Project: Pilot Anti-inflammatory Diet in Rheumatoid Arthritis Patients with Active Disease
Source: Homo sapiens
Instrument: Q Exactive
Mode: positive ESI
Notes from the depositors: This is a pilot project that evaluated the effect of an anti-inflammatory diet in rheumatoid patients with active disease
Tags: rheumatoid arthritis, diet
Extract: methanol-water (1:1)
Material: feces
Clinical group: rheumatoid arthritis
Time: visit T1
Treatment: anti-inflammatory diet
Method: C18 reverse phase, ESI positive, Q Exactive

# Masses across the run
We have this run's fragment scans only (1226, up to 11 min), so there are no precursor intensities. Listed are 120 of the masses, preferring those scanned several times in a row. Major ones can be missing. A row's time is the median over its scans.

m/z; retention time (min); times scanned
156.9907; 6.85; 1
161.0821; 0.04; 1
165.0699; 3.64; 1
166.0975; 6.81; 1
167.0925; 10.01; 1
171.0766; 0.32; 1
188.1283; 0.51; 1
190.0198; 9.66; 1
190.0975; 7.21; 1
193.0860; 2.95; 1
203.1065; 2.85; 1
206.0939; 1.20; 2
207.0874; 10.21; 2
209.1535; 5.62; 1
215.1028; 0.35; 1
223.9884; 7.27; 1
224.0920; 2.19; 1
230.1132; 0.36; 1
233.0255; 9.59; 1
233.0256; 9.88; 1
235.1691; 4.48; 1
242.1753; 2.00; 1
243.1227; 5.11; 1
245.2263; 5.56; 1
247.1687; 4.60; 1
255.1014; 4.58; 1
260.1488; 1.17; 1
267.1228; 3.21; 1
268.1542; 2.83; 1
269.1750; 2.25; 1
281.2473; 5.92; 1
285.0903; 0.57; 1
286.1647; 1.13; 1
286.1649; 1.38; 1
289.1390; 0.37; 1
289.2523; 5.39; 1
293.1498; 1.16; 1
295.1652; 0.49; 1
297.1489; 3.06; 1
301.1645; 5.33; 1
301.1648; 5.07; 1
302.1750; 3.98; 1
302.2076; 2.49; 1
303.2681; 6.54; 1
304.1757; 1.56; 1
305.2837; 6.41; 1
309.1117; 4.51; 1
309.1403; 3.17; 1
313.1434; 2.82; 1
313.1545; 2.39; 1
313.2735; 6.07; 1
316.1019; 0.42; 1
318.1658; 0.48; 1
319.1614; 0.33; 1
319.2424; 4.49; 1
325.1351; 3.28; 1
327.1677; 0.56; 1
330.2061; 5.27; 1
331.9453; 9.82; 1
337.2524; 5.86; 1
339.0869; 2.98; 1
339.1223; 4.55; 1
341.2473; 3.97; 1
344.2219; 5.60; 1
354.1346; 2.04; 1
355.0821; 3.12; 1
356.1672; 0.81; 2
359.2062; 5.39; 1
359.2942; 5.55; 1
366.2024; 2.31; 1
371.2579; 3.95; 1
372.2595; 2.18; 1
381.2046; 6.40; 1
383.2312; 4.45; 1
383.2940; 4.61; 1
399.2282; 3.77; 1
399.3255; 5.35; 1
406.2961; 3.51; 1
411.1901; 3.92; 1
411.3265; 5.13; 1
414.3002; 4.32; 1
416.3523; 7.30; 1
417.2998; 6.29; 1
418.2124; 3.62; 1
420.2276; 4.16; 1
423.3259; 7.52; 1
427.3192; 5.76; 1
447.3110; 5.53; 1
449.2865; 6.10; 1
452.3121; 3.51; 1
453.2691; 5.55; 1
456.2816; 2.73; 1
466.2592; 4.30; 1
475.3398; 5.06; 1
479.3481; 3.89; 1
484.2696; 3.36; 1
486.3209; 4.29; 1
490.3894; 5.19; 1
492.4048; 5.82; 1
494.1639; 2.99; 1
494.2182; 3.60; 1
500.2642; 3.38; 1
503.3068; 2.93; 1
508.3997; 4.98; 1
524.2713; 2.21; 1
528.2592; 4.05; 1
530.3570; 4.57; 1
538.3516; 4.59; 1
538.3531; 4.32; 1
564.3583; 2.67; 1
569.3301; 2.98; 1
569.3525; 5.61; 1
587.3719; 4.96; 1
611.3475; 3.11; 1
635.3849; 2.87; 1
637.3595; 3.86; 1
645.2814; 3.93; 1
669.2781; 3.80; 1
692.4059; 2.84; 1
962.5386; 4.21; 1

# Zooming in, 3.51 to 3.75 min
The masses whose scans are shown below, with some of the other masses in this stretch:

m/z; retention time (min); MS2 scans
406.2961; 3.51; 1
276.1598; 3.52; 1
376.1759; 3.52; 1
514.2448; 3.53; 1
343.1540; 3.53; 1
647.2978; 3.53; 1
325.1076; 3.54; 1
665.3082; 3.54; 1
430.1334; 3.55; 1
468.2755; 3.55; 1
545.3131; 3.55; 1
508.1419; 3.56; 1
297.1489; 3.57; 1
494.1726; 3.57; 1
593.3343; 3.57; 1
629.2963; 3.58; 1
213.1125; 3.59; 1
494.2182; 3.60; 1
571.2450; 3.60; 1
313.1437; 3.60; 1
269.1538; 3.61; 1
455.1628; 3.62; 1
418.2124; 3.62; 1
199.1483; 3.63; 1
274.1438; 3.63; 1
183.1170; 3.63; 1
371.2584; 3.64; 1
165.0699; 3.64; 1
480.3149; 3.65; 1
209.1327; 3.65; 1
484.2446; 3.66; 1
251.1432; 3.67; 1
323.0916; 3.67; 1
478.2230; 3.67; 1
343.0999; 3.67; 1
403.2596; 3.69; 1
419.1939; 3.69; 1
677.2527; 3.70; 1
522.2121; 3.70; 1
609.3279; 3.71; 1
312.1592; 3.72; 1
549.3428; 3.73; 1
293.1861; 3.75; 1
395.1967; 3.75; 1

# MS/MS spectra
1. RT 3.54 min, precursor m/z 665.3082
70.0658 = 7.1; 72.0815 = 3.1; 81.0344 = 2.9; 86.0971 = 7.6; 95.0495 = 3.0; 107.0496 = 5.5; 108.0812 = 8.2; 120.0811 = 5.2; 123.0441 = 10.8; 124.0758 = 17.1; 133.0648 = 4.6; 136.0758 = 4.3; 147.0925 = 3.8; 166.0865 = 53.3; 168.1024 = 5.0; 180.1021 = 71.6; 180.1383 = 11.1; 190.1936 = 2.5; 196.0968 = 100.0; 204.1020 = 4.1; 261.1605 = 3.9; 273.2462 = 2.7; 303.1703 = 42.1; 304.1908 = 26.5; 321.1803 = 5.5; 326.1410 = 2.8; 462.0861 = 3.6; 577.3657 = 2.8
Formula candidates: C24H49N4O17+ 0.09. Small ions: 124.0758 C7H10NO+, 123.0441 C7H7O2+, 120.0811 C8H10N+, 108.0812 C7H10N+, 107.0496 C7H7O+, 86.0971 C5H12N+.

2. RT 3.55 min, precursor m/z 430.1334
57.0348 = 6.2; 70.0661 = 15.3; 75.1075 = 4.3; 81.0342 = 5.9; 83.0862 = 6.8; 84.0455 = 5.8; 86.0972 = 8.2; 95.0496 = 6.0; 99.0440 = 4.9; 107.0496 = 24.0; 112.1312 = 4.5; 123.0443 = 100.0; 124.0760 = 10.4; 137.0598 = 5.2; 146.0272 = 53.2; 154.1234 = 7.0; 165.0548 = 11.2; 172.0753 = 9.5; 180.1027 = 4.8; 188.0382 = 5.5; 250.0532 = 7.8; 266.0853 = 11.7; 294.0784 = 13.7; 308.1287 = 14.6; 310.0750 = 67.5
Small ions: 154.1234 C9H16NO+, 124.0760 C7H10NO+, 123.0443 C7H7O2+, 107.0496 C7H7O+, 95.0496 C6H7O+, 83.0862 C6H11+.

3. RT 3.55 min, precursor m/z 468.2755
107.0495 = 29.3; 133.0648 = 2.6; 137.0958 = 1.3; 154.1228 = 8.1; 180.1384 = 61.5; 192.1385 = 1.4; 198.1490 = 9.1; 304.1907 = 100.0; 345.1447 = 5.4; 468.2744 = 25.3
Formula candidates: C28H38NO5+ 0.30. Small ions: 154.1228 C9H16NO+, 107.0495 C7H7O+.

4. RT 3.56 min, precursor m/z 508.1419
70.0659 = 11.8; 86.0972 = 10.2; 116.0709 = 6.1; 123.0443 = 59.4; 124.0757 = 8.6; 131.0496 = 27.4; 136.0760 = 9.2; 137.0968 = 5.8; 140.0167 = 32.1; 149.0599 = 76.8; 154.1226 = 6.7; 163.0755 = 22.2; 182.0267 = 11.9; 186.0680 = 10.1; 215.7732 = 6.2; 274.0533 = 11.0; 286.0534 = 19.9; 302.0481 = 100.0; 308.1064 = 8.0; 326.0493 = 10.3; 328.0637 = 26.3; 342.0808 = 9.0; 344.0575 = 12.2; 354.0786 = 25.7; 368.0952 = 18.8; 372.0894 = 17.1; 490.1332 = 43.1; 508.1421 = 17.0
Ion formula probably C27H26NO7S+.
Assigned peaks: 508.1421 precursor; 490.1332 C27H24NO6S+ (loss of H2O); 372.0894 C19H18NO5S+; 368.0952 C20H18NO4S+; 342.0808 C18H16NO4S+; 328.0637 C17H14NO4S+; 326.0493 C17H12NO4S+; 302.0481 C15H12NO4S+; 286.0534 C15H12NO3S+; 274.0533 C14H12NO3S+; 186.0680 C12H10O2+•; 182.0267 C8H8NO2S+; 163.0755 C10H11O2+; 154.1226 C9H16NO+; 149.0599 C9H9O2+; 140.0167 C6H6NOS+; 137.0968 C9H13O+; 136.0760 C8H10NO+; 131.0496 C9H7O+; 124.0757 C7H10NO+; 123.0443 C7H7O2+; 116.0709 C5H10NO2+; 86.0972 C5H12N+; 70.0659 C4H8N+

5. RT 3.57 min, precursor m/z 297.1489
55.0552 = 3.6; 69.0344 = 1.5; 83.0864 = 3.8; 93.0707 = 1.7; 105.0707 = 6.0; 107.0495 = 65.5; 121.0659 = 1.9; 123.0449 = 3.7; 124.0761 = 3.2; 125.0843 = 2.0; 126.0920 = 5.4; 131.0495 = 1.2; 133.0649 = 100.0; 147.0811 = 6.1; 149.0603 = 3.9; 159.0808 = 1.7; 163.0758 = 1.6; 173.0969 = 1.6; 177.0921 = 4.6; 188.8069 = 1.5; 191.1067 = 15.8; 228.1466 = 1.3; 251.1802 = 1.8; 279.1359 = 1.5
Composition C19H21O3+; not identified further.
Assigned peaks: 191.1067 C12H15O2+; 177.0921 C11H13O2+; 147.0811 C10H11O+; 133.0649 C9H9O+; 107.0495 C7H7O+; 105.0707 C8H9+

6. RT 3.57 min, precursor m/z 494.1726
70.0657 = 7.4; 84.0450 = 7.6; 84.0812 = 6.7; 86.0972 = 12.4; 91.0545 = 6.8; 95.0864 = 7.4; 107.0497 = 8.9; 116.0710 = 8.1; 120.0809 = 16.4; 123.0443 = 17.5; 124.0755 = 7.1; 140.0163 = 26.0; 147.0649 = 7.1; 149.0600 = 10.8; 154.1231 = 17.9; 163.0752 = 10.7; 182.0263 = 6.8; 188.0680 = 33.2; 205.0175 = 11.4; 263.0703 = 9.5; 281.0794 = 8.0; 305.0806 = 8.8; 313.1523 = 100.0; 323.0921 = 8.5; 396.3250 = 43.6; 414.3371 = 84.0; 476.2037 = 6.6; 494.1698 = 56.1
Small ions: 154.1231 C9H16NO+, 124.0755 C7H10NO+, 123.0443 C7H7O2+, 120.0809 C8H10N+, 116.0710 C5H10NO2+, 107.0497 C7H7O+, 91.0545 C7H7+, 84.0812 C5H10N+, 84.0450 C4H6NO+, 70.0657 C4H8N+. Commonly read as 120.0809 (phenylalanine immonium), though other structures fit.

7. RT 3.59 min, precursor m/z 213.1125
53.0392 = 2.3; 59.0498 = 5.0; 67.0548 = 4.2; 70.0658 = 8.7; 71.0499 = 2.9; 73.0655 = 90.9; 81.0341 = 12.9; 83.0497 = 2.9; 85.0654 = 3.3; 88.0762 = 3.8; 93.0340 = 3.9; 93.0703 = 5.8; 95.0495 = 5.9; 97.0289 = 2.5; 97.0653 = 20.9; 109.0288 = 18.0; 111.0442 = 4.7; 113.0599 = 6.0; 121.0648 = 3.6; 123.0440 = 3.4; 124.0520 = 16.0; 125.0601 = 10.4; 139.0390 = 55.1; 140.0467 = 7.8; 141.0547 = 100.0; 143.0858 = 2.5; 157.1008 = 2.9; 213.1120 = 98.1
Ion C11H17O4+, likely [M+H]+ of C11H16O4; structure open.
Assigned peaks: 213.1120 precursor; 141.0547 C7H9O3+ (loss of C4H8O); 139.0390 C7H7O3+ (loss of C4H10O); 125.0601 C7H9O2+ (loss of C4H8O2); 124.0520 C7H8O2+•; 113.0599 C6H9O2+; 111.0442 C6H7O2+; 109.0288 C6H5O2+; 97.0653 C6H9O+; 95.0495 C6H7O+; 93.0703 C7H9+; 81.0341 C5H5O+; 73.0655 C4H9O+; 67.0548 C5H7+; 59.0498 C3H7O+

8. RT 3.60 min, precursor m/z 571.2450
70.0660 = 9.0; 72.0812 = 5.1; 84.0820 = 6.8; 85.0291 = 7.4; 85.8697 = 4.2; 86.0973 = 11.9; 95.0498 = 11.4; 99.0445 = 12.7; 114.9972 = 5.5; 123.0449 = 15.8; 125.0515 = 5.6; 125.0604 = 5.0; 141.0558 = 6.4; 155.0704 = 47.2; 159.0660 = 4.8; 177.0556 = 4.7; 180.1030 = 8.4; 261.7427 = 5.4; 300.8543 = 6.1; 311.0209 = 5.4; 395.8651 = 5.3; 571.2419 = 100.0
Small ions: 155.0704 C8H11O3+, 125.0604 C7H9O2+, 99.0445 C5H7O2+, 95.0498 C6H7O+, 85.0291 C4H5O2+, 72.0812 C4H10N+.

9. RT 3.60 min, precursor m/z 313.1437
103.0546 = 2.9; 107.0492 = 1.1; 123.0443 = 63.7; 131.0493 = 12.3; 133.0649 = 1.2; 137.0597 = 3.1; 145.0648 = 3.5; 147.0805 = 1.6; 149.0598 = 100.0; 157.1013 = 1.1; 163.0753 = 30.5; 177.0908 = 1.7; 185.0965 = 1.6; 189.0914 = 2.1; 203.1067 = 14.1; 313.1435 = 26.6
Composition C19H21O4+; not identified further.
Assigned peaks: 313.1435 precursor; 203.1067 C13H15O2+; 163.0753 C10H11O2+; 149.0598 C9H9O2+; 131.0493 C9H7O+; 123.0443 C7H7O2+

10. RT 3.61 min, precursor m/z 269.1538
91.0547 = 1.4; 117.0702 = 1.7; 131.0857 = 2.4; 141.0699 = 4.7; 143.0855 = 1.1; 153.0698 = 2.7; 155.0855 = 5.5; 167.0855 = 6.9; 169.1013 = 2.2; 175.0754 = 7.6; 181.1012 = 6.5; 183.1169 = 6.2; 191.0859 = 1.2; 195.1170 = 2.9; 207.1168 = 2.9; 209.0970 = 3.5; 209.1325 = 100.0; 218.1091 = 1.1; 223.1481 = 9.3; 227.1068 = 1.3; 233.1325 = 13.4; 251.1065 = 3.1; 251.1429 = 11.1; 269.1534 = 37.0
Composition C18H21O2+; not identified further.
Assigned peaks: 269.1534 precursor; 251.1429 C18H19O+ (loss of H2O); 233.1325 C18H17+ (loss of 2 H2O); 223.1481 C17H19+ (loss of CH2O2); 209.1325 C16H17+ (loss of C2H4O2); 183.1169 C14H15+ (loss of C4H6O2); 181.1012 C14H13+ (loss of C4H8O2); 175.0754 C11H11O2+ (loss of C7H10); 167.0855 C13H11+; 155.0855 C12H11+; 141.0699 C11H9+

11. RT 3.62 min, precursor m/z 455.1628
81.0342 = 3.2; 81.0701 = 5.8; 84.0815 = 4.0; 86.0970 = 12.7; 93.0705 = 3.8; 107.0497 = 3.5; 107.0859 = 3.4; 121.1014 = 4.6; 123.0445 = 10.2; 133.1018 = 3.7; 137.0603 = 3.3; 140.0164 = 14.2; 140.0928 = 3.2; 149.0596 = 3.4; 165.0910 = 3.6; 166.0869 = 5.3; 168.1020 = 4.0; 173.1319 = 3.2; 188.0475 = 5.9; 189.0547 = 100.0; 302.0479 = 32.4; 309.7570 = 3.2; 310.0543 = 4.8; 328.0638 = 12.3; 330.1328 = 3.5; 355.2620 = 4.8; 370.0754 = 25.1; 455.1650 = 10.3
Formula candidates: C24H27N2O5S+ 0.35; C18H28N2NaO10+ 0.08. Small ions: 166.0869 C9H12NO2+, 123.0445 C7H7O2+, 86.0970 C5H12N+, 81.0701 C6H9+.

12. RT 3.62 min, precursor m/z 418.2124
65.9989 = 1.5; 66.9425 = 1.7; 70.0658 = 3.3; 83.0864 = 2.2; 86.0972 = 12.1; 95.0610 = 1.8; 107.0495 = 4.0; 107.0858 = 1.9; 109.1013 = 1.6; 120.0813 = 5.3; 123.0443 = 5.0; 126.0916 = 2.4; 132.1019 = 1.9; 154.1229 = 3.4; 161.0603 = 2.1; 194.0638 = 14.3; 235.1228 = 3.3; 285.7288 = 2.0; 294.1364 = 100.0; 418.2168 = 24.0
Ion formula probably C25H28N3O3+. This ion alone may not settle the call.
Assigned peaks: 418.2168 precursor; 294.1364 C18H18N2O2+•; 123.0443 C7H7O2+; 120.0813 C8H10N+; 107.0495 C7H7O+; 86.0972 C5H12N+

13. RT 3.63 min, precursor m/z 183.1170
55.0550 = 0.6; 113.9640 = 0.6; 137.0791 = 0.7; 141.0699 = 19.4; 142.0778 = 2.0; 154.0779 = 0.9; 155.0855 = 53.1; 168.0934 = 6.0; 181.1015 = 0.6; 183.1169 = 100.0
Composition C14H15+; not identified further.
Assigned peaks: 183.1169 precursor; 168.0934 C13H12+•; 155.0855 C12H11+ (loss of C2H4); 141.0699 C11H9+ (loss of C3H6)

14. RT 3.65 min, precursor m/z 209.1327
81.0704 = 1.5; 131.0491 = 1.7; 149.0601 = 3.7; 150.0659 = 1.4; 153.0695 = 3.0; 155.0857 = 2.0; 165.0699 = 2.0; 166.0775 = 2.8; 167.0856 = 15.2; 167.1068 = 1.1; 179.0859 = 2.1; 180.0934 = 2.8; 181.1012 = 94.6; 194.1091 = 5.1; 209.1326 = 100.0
Composition C16H17+; not identified further.
Assigned peaks: 209.1326 precursor; 181.1012 C14H13+ (loss of C2H4); 167.0856 C13H11+ (loss of C3H6)

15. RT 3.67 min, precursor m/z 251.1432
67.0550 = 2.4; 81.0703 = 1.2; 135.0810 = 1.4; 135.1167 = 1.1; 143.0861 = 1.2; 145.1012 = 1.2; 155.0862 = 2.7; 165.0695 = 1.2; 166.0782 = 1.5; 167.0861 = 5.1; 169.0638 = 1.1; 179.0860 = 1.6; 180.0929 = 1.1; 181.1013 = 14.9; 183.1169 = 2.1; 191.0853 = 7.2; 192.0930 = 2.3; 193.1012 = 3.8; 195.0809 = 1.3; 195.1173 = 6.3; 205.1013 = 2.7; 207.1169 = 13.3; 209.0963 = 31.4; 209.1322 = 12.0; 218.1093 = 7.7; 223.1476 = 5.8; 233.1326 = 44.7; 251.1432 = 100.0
Composition C18H19O+; not identified further.
Assigned peaks: 251.1432 precursor; 233.1326 C18H17+ (loss of H2O); 223.1476 C17H19+ (loss of CO); 218.1093 C17H14+•; 209.1322 C16H17+ (loss of C2H2O); 209.0963 C15H13O+ (loss of C3H6); 207.1169 C16H15+ (loss of C2H4O); 205.1013 C16H13+ (loss of C2H6O); 195.1173 C15H15+ (loss of C3H4O); 193.1012 C15H13+ (loss of C3H6O); 191.0853 C15H11+ (loss of C3H8O); 183.1169 C14H15+ (loss of C4H4O); 181.1013 C14H13+ (loss of C4H6O); 167.0861 C13H11+ (loss of C5H8O); 155.0862 C12H11+ (loss of C6H8O); 67.0550 C5H7+

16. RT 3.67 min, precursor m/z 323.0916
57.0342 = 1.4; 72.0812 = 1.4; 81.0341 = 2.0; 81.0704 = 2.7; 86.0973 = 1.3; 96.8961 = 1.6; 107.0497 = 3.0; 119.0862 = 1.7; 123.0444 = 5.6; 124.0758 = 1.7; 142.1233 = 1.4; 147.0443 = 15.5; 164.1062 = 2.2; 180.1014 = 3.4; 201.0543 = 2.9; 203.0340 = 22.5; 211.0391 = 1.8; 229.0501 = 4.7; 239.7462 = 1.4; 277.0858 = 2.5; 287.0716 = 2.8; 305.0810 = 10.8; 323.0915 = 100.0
Ion formula probably C19H15O5+.
Assigned peaks: 323.0915 precursor; 305.0810 C19H13O4+ (loss of H2O); 287.0716 C19H11O3+ (loss of 2 H2O); 277.0858 C18H13O3+ (loss of CH2O2); 229.0501 C13H9O4+ (loss of C6H6O); 211.0391 C13H7O3+; 203.0340 C11H7O4+; 201.0543 C12H9O3+; 147.0443 C9H7O2+; 123.0444 C7H7O2+; 107.0497 C7H7O+; 81.0341 C5H5O+; 57.0342 C3H5O+

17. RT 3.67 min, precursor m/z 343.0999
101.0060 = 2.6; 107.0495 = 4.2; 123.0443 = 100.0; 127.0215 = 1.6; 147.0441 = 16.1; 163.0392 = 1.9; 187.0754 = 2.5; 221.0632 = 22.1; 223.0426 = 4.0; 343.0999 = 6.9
Formula candidates: C19H19O4S+ 0.63; C13H20NaO9+ 0.37. Assuming C19H19O4S+: fragments: 221.0632 C12H13O2S+, 147.0441 C9H7O2+, 123.0443 C7H7O2+, 107.0495 C7H7O+.

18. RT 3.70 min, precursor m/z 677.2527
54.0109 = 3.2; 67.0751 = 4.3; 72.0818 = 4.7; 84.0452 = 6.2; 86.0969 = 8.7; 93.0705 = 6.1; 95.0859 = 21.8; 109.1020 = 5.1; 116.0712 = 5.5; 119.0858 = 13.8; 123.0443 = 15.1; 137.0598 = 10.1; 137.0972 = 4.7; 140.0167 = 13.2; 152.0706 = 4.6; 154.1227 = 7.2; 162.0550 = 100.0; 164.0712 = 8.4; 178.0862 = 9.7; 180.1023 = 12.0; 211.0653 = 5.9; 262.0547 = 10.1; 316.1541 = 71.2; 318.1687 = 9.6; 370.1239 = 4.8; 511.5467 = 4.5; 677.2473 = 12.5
Formula candidates: C36H41N2O9S+ 0.10. Small ions: 154.1227 C9H16NO+, 123.0443 C7H7O2+, 119.0858 C9H11+, 116.0712 C5H10NO2+, 95.0859 C7H11+, 93.0705 C7H9+, 86.0969 C5H12N+.

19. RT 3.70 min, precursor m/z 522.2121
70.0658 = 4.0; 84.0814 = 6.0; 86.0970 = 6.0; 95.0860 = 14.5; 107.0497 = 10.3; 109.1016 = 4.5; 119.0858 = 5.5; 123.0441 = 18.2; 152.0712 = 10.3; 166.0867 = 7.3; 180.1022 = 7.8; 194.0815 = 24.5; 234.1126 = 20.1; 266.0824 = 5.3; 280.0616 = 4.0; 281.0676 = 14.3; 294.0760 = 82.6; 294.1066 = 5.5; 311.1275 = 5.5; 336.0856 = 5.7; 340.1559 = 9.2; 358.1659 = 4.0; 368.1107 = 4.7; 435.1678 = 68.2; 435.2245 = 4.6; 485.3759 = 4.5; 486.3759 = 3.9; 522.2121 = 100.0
Formula candidates: C29H32NO8+ 0.87. Top candidate: [M+H]+ of C29H31NO8. Assuming C29H32NO8+: assigned ions: 358.1659 C20H24NO5+, 340.1559 C20H22NO4+, 311.1275 C19H19O4+, 294.0760 C17H12NO4+, 280.0616 C16H10NO4+, 266.0824 C16H12NO3+, 234.1126 C13H16NO3+, 194.0815 C10H12NO3+, 180.1022 C10H14NO2+, 166.0867 C9H12NO2+, 152.0712 C8H10NO2+, 123.0441 C7H7O2+, 119.0858 C9H11+, 109.1016 C8H13+, 107.0497 C7H7O+, 95.0860 C7H11+, 86.0970 C5H12N+, 84.0814 C5H10N+, 70.0658 C4H8N+.

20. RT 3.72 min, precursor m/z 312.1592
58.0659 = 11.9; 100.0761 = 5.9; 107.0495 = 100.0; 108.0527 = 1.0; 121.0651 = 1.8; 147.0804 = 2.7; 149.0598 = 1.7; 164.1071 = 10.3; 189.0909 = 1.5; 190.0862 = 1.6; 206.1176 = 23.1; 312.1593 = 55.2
Composition C19H22NO3+; not identified further.
Assigned peaks: 312.1593 precursor; 206.1176 C12H16NO2+; 164.1071 C10H14NO+; 107.0495 C7H7O+; 100.0761 C5H10NO+; 58.0659 C3H8N+

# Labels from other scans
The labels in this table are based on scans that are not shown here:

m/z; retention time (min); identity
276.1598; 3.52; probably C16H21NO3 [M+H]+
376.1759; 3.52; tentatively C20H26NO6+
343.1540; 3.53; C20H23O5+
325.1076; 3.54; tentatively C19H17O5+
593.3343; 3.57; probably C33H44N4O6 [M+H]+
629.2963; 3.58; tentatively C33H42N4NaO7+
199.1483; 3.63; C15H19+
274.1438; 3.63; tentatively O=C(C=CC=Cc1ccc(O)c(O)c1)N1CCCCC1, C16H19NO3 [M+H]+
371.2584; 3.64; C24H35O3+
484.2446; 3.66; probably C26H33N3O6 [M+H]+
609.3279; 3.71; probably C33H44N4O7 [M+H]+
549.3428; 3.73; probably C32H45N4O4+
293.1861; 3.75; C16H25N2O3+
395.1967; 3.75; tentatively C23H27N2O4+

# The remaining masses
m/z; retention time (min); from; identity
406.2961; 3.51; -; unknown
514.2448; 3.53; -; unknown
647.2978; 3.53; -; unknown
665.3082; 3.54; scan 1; unknown
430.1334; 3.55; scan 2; unknown
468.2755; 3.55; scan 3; unknown
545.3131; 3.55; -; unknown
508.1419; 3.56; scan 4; tentatively C27H26NO7S+
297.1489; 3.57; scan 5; C19H21O3+
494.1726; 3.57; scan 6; unknown
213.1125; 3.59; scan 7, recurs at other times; probably C11H16O4 [M+H]+ (perhaps background, or a peak's tail)
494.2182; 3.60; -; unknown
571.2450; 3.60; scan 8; unknown
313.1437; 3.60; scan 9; C19H21O4+
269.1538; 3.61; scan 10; C18H21O2+
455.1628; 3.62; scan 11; unknown
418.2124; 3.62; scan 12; tentatively C25H28N3O3+
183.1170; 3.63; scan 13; C14H15+
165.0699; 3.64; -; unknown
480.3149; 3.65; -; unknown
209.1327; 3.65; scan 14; C16H17+
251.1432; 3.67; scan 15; C18H19O+
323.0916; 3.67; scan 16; tentatively C19H15O5+
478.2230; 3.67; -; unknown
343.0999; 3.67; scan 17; unknown
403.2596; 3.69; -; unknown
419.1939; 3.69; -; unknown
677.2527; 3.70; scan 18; unknown
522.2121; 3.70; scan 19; unknown
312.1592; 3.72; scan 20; C19H22NO3+